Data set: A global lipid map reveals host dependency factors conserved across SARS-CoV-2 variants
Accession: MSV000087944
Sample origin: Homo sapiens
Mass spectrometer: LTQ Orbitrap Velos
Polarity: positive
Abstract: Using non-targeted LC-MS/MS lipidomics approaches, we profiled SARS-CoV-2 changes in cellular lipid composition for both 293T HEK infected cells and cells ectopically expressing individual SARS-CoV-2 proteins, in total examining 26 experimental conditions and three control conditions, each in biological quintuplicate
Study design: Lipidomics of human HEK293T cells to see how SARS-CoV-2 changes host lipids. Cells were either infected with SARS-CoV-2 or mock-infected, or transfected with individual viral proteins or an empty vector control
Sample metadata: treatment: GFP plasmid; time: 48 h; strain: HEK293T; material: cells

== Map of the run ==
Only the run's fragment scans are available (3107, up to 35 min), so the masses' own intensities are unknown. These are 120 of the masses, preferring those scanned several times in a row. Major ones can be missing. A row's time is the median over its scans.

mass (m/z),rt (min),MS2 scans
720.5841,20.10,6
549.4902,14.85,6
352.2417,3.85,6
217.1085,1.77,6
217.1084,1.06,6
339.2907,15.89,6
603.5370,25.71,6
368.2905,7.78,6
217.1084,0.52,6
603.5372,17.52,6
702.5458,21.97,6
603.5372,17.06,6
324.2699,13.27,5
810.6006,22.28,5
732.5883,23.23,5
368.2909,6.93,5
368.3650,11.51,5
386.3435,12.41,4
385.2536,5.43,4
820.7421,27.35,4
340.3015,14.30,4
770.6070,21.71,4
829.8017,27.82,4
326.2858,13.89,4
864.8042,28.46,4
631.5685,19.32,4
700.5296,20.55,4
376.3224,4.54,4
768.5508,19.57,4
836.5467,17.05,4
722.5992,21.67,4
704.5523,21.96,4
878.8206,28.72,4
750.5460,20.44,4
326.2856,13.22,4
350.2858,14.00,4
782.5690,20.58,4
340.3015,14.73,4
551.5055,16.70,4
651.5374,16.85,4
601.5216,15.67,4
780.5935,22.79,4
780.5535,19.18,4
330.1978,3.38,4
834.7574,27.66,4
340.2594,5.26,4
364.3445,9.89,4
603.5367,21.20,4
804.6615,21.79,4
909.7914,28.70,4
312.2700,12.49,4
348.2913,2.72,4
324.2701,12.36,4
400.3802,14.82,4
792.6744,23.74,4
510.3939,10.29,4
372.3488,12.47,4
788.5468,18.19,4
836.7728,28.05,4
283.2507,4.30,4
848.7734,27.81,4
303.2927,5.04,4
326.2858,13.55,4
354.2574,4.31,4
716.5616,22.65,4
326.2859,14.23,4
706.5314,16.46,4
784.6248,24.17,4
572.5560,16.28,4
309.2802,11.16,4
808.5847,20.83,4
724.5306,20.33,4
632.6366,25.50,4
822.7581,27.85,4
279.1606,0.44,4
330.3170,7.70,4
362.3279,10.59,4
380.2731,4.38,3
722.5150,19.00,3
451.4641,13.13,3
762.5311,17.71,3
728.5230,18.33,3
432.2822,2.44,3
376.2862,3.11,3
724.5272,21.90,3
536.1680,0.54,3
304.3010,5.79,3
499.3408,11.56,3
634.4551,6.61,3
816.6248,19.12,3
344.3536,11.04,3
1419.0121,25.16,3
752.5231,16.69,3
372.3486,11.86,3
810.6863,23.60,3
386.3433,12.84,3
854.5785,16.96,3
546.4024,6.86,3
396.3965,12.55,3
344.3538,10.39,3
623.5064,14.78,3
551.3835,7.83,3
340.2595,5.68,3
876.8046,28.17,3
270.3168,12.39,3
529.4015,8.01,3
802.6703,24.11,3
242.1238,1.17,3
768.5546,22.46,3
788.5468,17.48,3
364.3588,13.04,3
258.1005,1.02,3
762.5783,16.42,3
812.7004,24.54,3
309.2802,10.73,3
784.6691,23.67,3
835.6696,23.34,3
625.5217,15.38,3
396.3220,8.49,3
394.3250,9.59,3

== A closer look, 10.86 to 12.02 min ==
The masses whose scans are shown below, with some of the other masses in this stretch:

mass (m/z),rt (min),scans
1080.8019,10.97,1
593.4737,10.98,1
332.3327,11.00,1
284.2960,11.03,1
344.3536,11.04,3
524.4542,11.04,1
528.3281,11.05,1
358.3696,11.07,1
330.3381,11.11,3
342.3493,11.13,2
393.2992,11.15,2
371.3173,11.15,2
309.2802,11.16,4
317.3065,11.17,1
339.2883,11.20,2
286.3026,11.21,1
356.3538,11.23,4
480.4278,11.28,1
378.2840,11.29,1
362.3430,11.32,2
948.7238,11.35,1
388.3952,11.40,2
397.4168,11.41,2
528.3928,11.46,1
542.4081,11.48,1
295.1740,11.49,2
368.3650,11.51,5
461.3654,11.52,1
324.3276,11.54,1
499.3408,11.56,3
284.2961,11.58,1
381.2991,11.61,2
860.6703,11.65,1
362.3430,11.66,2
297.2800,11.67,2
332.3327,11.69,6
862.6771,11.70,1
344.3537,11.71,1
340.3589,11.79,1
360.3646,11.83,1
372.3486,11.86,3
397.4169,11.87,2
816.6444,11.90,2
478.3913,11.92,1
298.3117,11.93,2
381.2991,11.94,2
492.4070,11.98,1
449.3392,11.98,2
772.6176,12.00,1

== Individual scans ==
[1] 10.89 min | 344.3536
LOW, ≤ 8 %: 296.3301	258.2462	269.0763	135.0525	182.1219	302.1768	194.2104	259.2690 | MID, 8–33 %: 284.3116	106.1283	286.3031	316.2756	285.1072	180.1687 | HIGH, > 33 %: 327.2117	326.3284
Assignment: Ion formula probably C21H46NO2+. This scan alone may not settle the call. Some main peaks are unassigned, so the spectrum may be mixed.

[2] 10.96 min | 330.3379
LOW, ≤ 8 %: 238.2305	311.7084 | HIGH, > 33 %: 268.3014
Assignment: Ion C20H44NO2+, likely [M+H]+ of C20H43NO2; structure open. (p = 0.74).
Assigned peaks: 268.3014 C18H38N+ (loss of C2H6O2)

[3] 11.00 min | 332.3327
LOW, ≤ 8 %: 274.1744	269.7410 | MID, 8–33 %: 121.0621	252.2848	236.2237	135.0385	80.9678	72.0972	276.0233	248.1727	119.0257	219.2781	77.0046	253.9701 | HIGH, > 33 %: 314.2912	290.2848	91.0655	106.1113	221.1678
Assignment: Ion formula probably C23H42N+. Some main peaks are unassigned, so the spectrum may be mixed.

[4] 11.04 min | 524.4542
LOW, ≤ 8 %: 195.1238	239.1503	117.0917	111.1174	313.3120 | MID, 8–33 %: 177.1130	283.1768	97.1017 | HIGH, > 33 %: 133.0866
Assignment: Ion C28H62NO7+, likely [M+NH4]+ of C28H58O7; structure open. (p = 0.98).
Assigned peaks: 97.1017 C7H13+; 111.1174 C8H15+; 117.0917 C6H13O2+; 195.1238 C8H19O5+; 239.1503 C10H23O6+; 283.1768 C12H27O7+
Candidates for C28H58O7 [M+NH4]+, with the chance of each: CCCCCCCCCCCCCCCCOCCOCCOCCOCCOCCOCCO: 0.47; something else: 0.53

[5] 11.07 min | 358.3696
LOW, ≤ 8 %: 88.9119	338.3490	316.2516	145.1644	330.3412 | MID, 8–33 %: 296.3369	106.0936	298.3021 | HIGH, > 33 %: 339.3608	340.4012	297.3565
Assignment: Ion formula probably C22H48NO2+.

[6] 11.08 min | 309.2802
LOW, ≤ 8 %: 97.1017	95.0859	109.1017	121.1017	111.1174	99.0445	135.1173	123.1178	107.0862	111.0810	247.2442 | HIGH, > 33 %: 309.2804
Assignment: Composition C20H37O2+; not identified further. (p = 1.00).
Assigned peaks: 95.0859 C7H11+; 97.1017 C7H13+; 99.0445 C5H7O2+; 107.0862 C8H11+; 109.1017 C8H13+; 111.0810 C7H11O+ (loss of C13H26O); 111.1174 C8H15+ (loss of C12H22O2); 121.1017 C9H13+ (loss of C11H24O2); 123.1178 C9H15+ (loss of C11H22O2); 135.1173 C10H15+ (loss of C10H22O2); 309.2804 precursor

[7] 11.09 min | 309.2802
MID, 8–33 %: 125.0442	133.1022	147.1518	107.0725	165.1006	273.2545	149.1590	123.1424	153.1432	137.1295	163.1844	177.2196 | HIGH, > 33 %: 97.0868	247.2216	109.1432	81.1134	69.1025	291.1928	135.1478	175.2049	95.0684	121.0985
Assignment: Ion formula probably C20H37O2+. Some main peaks are unassigned, so the spectrum may be mixed.

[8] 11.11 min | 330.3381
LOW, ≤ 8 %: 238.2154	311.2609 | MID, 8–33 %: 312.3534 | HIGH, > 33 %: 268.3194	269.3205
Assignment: Composition C20H44NO2+; not identified further.

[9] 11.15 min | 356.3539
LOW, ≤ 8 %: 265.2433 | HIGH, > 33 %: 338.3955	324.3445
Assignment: Composition C22H46NO2+; not identified further. Some main peaks are unassigned, so the spectrum may be mixed.

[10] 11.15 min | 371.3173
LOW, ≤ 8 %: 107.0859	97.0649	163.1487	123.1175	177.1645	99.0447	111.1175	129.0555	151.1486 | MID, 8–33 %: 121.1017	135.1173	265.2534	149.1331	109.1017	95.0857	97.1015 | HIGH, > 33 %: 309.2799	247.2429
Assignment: Ion C22H43O4+, likely [M+H]+ of C22H42O4; structure open. (p = 1.00).
Assigned peaks: 95.0857 C7H11+; 97.0649 C6H9O+; 97.1015 C7H13+; 99.0447 C5H7O2+; 107.0859 C8H11+; 109.1017 C8H13+; 111.1175 C8H15+; 121.1017 C9H13+; 123.1175 C9H15+; 129.0555 C6H9O3+; 135.1173 C10H15+; 149.1331 C11H17+; 151.1486 C11H19+; 163.1487 C12H19+; 177.1645 C13H21+; 265.2534 C18H33O+ (loss of C4H10O3); 309.2799 C20H37O2+ (loss of C2H6O2)
Candidates for C22H42O4 [M+H]+, with the chance of each: 2-(2-hydroxyethoxy)ethyl (Z)-octadec-9-enoate, CCCCCCCCC=CCCCCCCCC(=O)OCCOCCO: 0.48; something else: 0.52

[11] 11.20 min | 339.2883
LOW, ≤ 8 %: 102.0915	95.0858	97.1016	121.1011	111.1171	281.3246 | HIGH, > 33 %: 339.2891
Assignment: Ion C19H40NaO3+, likely [M+Na]+ of C19H40O3; structure open. This ion alone may not settle the call. (p = 0.75).
Assigned peaks: 95.0858 C7H11+; 97.1016 C7H13+; 111.1171 C8H15+; 121.1011 C9H13+; 339.2891 precursor

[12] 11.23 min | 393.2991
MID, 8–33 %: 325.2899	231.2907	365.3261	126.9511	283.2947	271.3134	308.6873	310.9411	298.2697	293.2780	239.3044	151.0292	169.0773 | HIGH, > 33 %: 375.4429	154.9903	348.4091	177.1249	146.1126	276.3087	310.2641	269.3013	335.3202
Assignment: Elutes with scan 10, and together they fit one molecule, C22H42O4, as [M+H]+ there and [M+Na]+ here. So this ion is probably C22H42NaO4+.

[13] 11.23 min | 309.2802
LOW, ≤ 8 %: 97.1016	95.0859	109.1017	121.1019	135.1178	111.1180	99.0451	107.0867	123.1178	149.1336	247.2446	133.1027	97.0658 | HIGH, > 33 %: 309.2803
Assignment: Composition C20H37O2+; not identified further. (p = 1.00).
Assigned peaks: 95.0859 C7H11+; 97.0658 C6H9O+; 97.1016 C7H13+; 99.0451 C5H7O2+; 107.0867 C8H11+; 109.1017 C8H13+; 111.1180 C8H15+ (loss of C12H22O2); 121.1019 C9H13+ (loss of C11H24O2); 123.1178 C9H15+ (loss of C11H22O2); 133.1027 C10H13+; 135.1178 C10H15+ (loss of C10H22O2); 149.1336 C11H17+ (loss of C9H20O2); 309.2803 precursor

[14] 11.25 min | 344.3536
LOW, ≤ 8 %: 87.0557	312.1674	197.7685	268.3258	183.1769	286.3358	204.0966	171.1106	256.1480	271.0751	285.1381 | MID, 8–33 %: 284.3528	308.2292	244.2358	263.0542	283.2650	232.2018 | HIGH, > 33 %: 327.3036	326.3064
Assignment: Ion formula probably C21H46NO2+. Some main peaks are unassigned, so the spectrum may be mixed.

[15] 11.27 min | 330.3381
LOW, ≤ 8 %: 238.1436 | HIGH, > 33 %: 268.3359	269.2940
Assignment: Ion formula probably C20H44NO2+.

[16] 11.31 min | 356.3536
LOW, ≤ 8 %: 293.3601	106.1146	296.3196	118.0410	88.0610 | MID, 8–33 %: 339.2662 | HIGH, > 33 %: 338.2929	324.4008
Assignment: Composition C22H46NO2+; not identified further. Some main peaks are unassigned, so the spectrum may be mixed.

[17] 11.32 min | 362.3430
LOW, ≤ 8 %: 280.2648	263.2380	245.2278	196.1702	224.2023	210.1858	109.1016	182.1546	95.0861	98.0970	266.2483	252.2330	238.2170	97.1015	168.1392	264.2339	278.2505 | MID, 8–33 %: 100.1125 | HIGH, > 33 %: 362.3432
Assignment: A weak lead: FA 18:2 amide of cyclohexylamine, C24H43NO, [M+H]+. (p = 0.67).
Assigned peaks: 95.0861 C7H11+; 97.1015 C7H13+; 98.0970 C6H12N+; 100.1125 C6H14N+; 109.1016 C8H13+; 168.1392 C10H18NO+ (loss of C14H26); 182.1546 C11H20NO+ (loss of C13H24); 196.1702 C12H22NO+ (loss of C12H22); 210.1858 C13H24NO+ (loss of C11H20); 224.2023 C14H26NO+ (loss of C10H18); 238.2170 C15H28NO+ (loss of C9H16); 245.2278 C18H29+ (loss of C6H15NO); 252.2330 C16H30NO+ (loss of C8H14); 263.2380 C18H31O+ (loss of C6H13N); 264.2339 C17H30NO+ (loss of C7H14); 266.2483 C17H32NO+ (loss of C7H12); 280.2648 C18H34NO+ (loss of C6H10); 362.3432 precursor

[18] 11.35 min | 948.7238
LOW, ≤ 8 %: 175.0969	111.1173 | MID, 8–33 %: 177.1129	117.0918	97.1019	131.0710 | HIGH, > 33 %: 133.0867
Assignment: Tentatively CCCCCCCCCCCCCCCCCCOCCOCCOCCOCCOCCOCCOCCOCCOCCOCCOCCOCCOCCOCCOCCO or a related isomer (C48H98O16, [M+NH4]+). (p = 0.60).
Assigned peaks: 97.1019 C7H13+; 111.1173 C8H15+; 117.0918 C6H13O2+; 131.0710 C6H11O3+; 133.0867 C6H13O3+; 175.0969 C8H15O4+; 177.1129 C8H17O4+

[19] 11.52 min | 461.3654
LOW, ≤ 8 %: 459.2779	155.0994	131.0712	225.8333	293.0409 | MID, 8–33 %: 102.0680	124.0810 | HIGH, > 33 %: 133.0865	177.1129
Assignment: Low-mass fragments fit 133.0865 C6H13O3+. Often a marker: 133.0865 (polyethylene glycol unit); isomers are possible. Tentative formulas, best first: C29H49O4+, score 0.18.

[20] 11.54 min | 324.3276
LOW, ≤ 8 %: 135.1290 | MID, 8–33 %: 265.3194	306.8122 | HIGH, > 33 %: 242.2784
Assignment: Composition C21H42NO+; not identified further. This scan alone may not settle the call. Some main peaks are unassigned, so the spectrum may be mixed.

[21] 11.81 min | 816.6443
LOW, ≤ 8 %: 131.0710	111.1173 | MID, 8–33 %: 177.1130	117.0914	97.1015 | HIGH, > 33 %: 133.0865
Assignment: Ion C42H90NO13+, likely [M+NH4]+ of C42H86O13; structure open. (p = 0.93).
Assigned peaks: 97.1015 C7H13+; 111.1173 C8H15+; 117.0914 C6H13O2+; 131.0710 C6H11O3+; 133.0865 C6H13O3+; 177.1130 C8H17O4+
Candidates for C42H86O13 [M+NH4]+, with the chance of each: CCCCCCCCCCCCCCCCCCOCCOCCOCCOCCOCCOCCOCCOCCOCCOCCOCCOCCO: 0.49; something else: 0.51

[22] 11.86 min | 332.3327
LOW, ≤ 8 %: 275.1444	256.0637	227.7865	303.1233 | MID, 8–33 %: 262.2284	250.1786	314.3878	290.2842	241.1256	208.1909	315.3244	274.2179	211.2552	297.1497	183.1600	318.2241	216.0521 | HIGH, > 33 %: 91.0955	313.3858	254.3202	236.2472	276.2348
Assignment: Composition C23H42N+; not identified further. This scan alone may not settle the call. Some main peaks are unassigned, so the spectrum may be mixed.

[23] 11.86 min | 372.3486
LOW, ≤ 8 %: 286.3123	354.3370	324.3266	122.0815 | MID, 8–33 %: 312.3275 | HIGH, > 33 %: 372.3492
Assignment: Composition C22H46NO3+; not identified further. (p = 1.00).
Assigned peaks: 122.0815 C4H12NO3+; 286.3123 C18H40NO+ (loss of C4H6O2); 312.3275 C20H42NO+ (loss of C2H4O2); 324.3266 C21H42NO+ (loss of CH4O2); 372.3492 precursor
Candidates for C22H45NO3 [M+H]+, with the chance of each: N,N-bis(2-hydroxyethyl)octadec-9-en-1-amine oxide, CCCCCCCCC=CCCCCCCCC[N+]([O-])(CCO)CCO: 0.24; something else: 0.76

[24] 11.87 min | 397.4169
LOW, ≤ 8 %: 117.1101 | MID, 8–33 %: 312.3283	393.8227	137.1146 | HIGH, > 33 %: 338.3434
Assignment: Composition C25H53N2O+; not identified further. (p = 0.98).
Assigned peaks: 312.3283 C20H42NO+ (loss of C5H11N); 338.3434 C22H44NO+ (loss of C3H9N)

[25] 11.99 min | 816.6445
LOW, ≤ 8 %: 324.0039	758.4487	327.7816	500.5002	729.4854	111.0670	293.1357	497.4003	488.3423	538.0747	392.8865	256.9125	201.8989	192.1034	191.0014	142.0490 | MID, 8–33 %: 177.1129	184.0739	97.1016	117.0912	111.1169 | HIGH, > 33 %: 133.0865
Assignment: Tentatively CCCCCCCCCCCCCCCCCCOCCOCCOCCOCCOCCOCCOCCOCCOCCOCCOCCOCCO or a related isomer (C42H86O13, [M+NH4]+). (p = 0.50).
Assigned peaks: 97.1016 C7H13+; 111.1169 C8H15+; 117.0912 C6H13O2+; 133.0865 C6H13O3+; 177.1129 C8H17O4+; 192.1034 C11H14NO2+
Candidates for C42H86O13 [M+NH4]+, with the chance of each: CCCCCCCCCCCCCCCCCCOCCOCCOCCOCCOCCOCCOCCOCCOCCOCCOCCOCCO: 0.11; CCCCCCCCCCCCOCCOCCOCCOCCOCCOCCOCCOCCOCCOCCOCCOCCOCCCCCC: 0.04; CCCCCCCCCCCCCOCCOCCOCCOCCOCCOCCOCCOCCOCCOCCOCCOCCOCCCCC: 0.04; CCCCCCCCCOCCOCCOCCOCCOCCOCCOCCOCCOCCOCCOCCOCCOCCCCCCCCC: 0.03; something else: 0.78

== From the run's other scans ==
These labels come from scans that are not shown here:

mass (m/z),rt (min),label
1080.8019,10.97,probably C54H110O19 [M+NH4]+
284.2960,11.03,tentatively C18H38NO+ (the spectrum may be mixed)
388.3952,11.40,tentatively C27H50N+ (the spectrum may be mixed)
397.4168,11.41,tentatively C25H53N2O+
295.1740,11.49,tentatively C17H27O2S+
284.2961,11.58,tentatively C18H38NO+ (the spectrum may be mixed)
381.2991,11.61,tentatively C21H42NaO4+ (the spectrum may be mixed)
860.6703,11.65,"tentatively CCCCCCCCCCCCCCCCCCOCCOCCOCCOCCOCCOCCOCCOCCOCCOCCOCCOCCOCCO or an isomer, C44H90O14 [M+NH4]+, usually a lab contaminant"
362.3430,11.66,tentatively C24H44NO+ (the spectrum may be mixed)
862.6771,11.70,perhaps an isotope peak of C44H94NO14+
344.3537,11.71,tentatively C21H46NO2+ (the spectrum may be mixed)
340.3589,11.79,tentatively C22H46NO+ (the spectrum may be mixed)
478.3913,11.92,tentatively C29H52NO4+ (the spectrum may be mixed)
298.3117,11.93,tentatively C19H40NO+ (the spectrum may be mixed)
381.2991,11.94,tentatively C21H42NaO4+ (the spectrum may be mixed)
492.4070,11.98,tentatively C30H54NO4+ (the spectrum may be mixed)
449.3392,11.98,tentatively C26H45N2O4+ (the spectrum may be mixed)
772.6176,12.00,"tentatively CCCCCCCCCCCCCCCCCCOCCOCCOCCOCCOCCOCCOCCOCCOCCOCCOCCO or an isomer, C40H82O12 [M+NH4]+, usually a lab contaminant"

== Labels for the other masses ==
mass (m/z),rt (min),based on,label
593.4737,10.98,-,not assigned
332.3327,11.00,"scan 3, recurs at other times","tentatively C23H42N+ (the spectrum may be mixed) (perhaps background, or a peak's tail)"
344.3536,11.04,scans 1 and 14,tentatively C21H46NO2+ (the spectrum may be mixed)
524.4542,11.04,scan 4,probably C28H58O7 [M+NH4]+
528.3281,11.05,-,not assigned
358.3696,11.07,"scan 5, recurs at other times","tentatively C22H48NO2+ (perhaps background, or a peak's tail)"
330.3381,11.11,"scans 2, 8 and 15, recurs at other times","probably C20H43NO2 [M+H]+ (perhaps background, or a peak's tail)"
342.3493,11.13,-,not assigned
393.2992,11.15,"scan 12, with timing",probably [M+Na]+ of the molecule that gives 371.3173 (C22H42O4)
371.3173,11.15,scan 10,probably C22H42O4 [M+H]+
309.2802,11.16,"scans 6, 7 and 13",C20H37O2+
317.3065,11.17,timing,probably [M+H]+ of the molecule that gives 339.2883 (C19H40O3)
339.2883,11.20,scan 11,probably C19H40O3 [M+Na]+
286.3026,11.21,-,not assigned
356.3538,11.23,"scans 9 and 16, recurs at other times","probably C22H46NO2+ (the spectrum may be mixed) (perhaps background, or a peak's tail)"
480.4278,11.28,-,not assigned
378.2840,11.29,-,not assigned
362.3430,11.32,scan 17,"tentatively FA 18:2 amide of cyclohexylamine, C24H43NO [M+H]+"
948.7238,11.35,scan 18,"tentatively CCCCCCCCCCCCCCCCCCOCCOCCOCCOCCOCCOCCOCCOCCOCCOCCOCCOCCOCCOCCOCCO or an isomer, C48H98O16 [M+NH4]+, usually a lab contaminant"
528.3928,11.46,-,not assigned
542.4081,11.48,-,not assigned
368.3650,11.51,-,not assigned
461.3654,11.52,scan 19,not assigned
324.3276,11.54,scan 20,probably C21H42NO+ (the spectrum may be mixed)
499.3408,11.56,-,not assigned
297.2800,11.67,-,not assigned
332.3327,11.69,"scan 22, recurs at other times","probably C23H42N+ (the spectrum may be mixed) (perhaps background, or a peak's tail)"
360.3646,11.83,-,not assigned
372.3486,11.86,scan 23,C22H46NO3+
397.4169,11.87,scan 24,C25H53N2O+
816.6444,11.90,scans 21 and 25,"tentatively CCCCCCCCCCCCCCCCCCOCCOCCOCCOCCOCCOCCOCCOCCOCCOCCOCCOCCO or an isomer, C42H86O13 [M+NH4]+, usually a lab contaminant"

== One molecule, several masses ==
- At 11.15 min, 2 masses probably come from one molecule, C22H42O4: 371.3173 [M+H]+ and 393.2992 [M+Na]+.
- At 11.20 min, 2 masses probably come from one molecule, C19H40O3: 339.2883 [M+Na]+ and 317.3065 [M+H]+.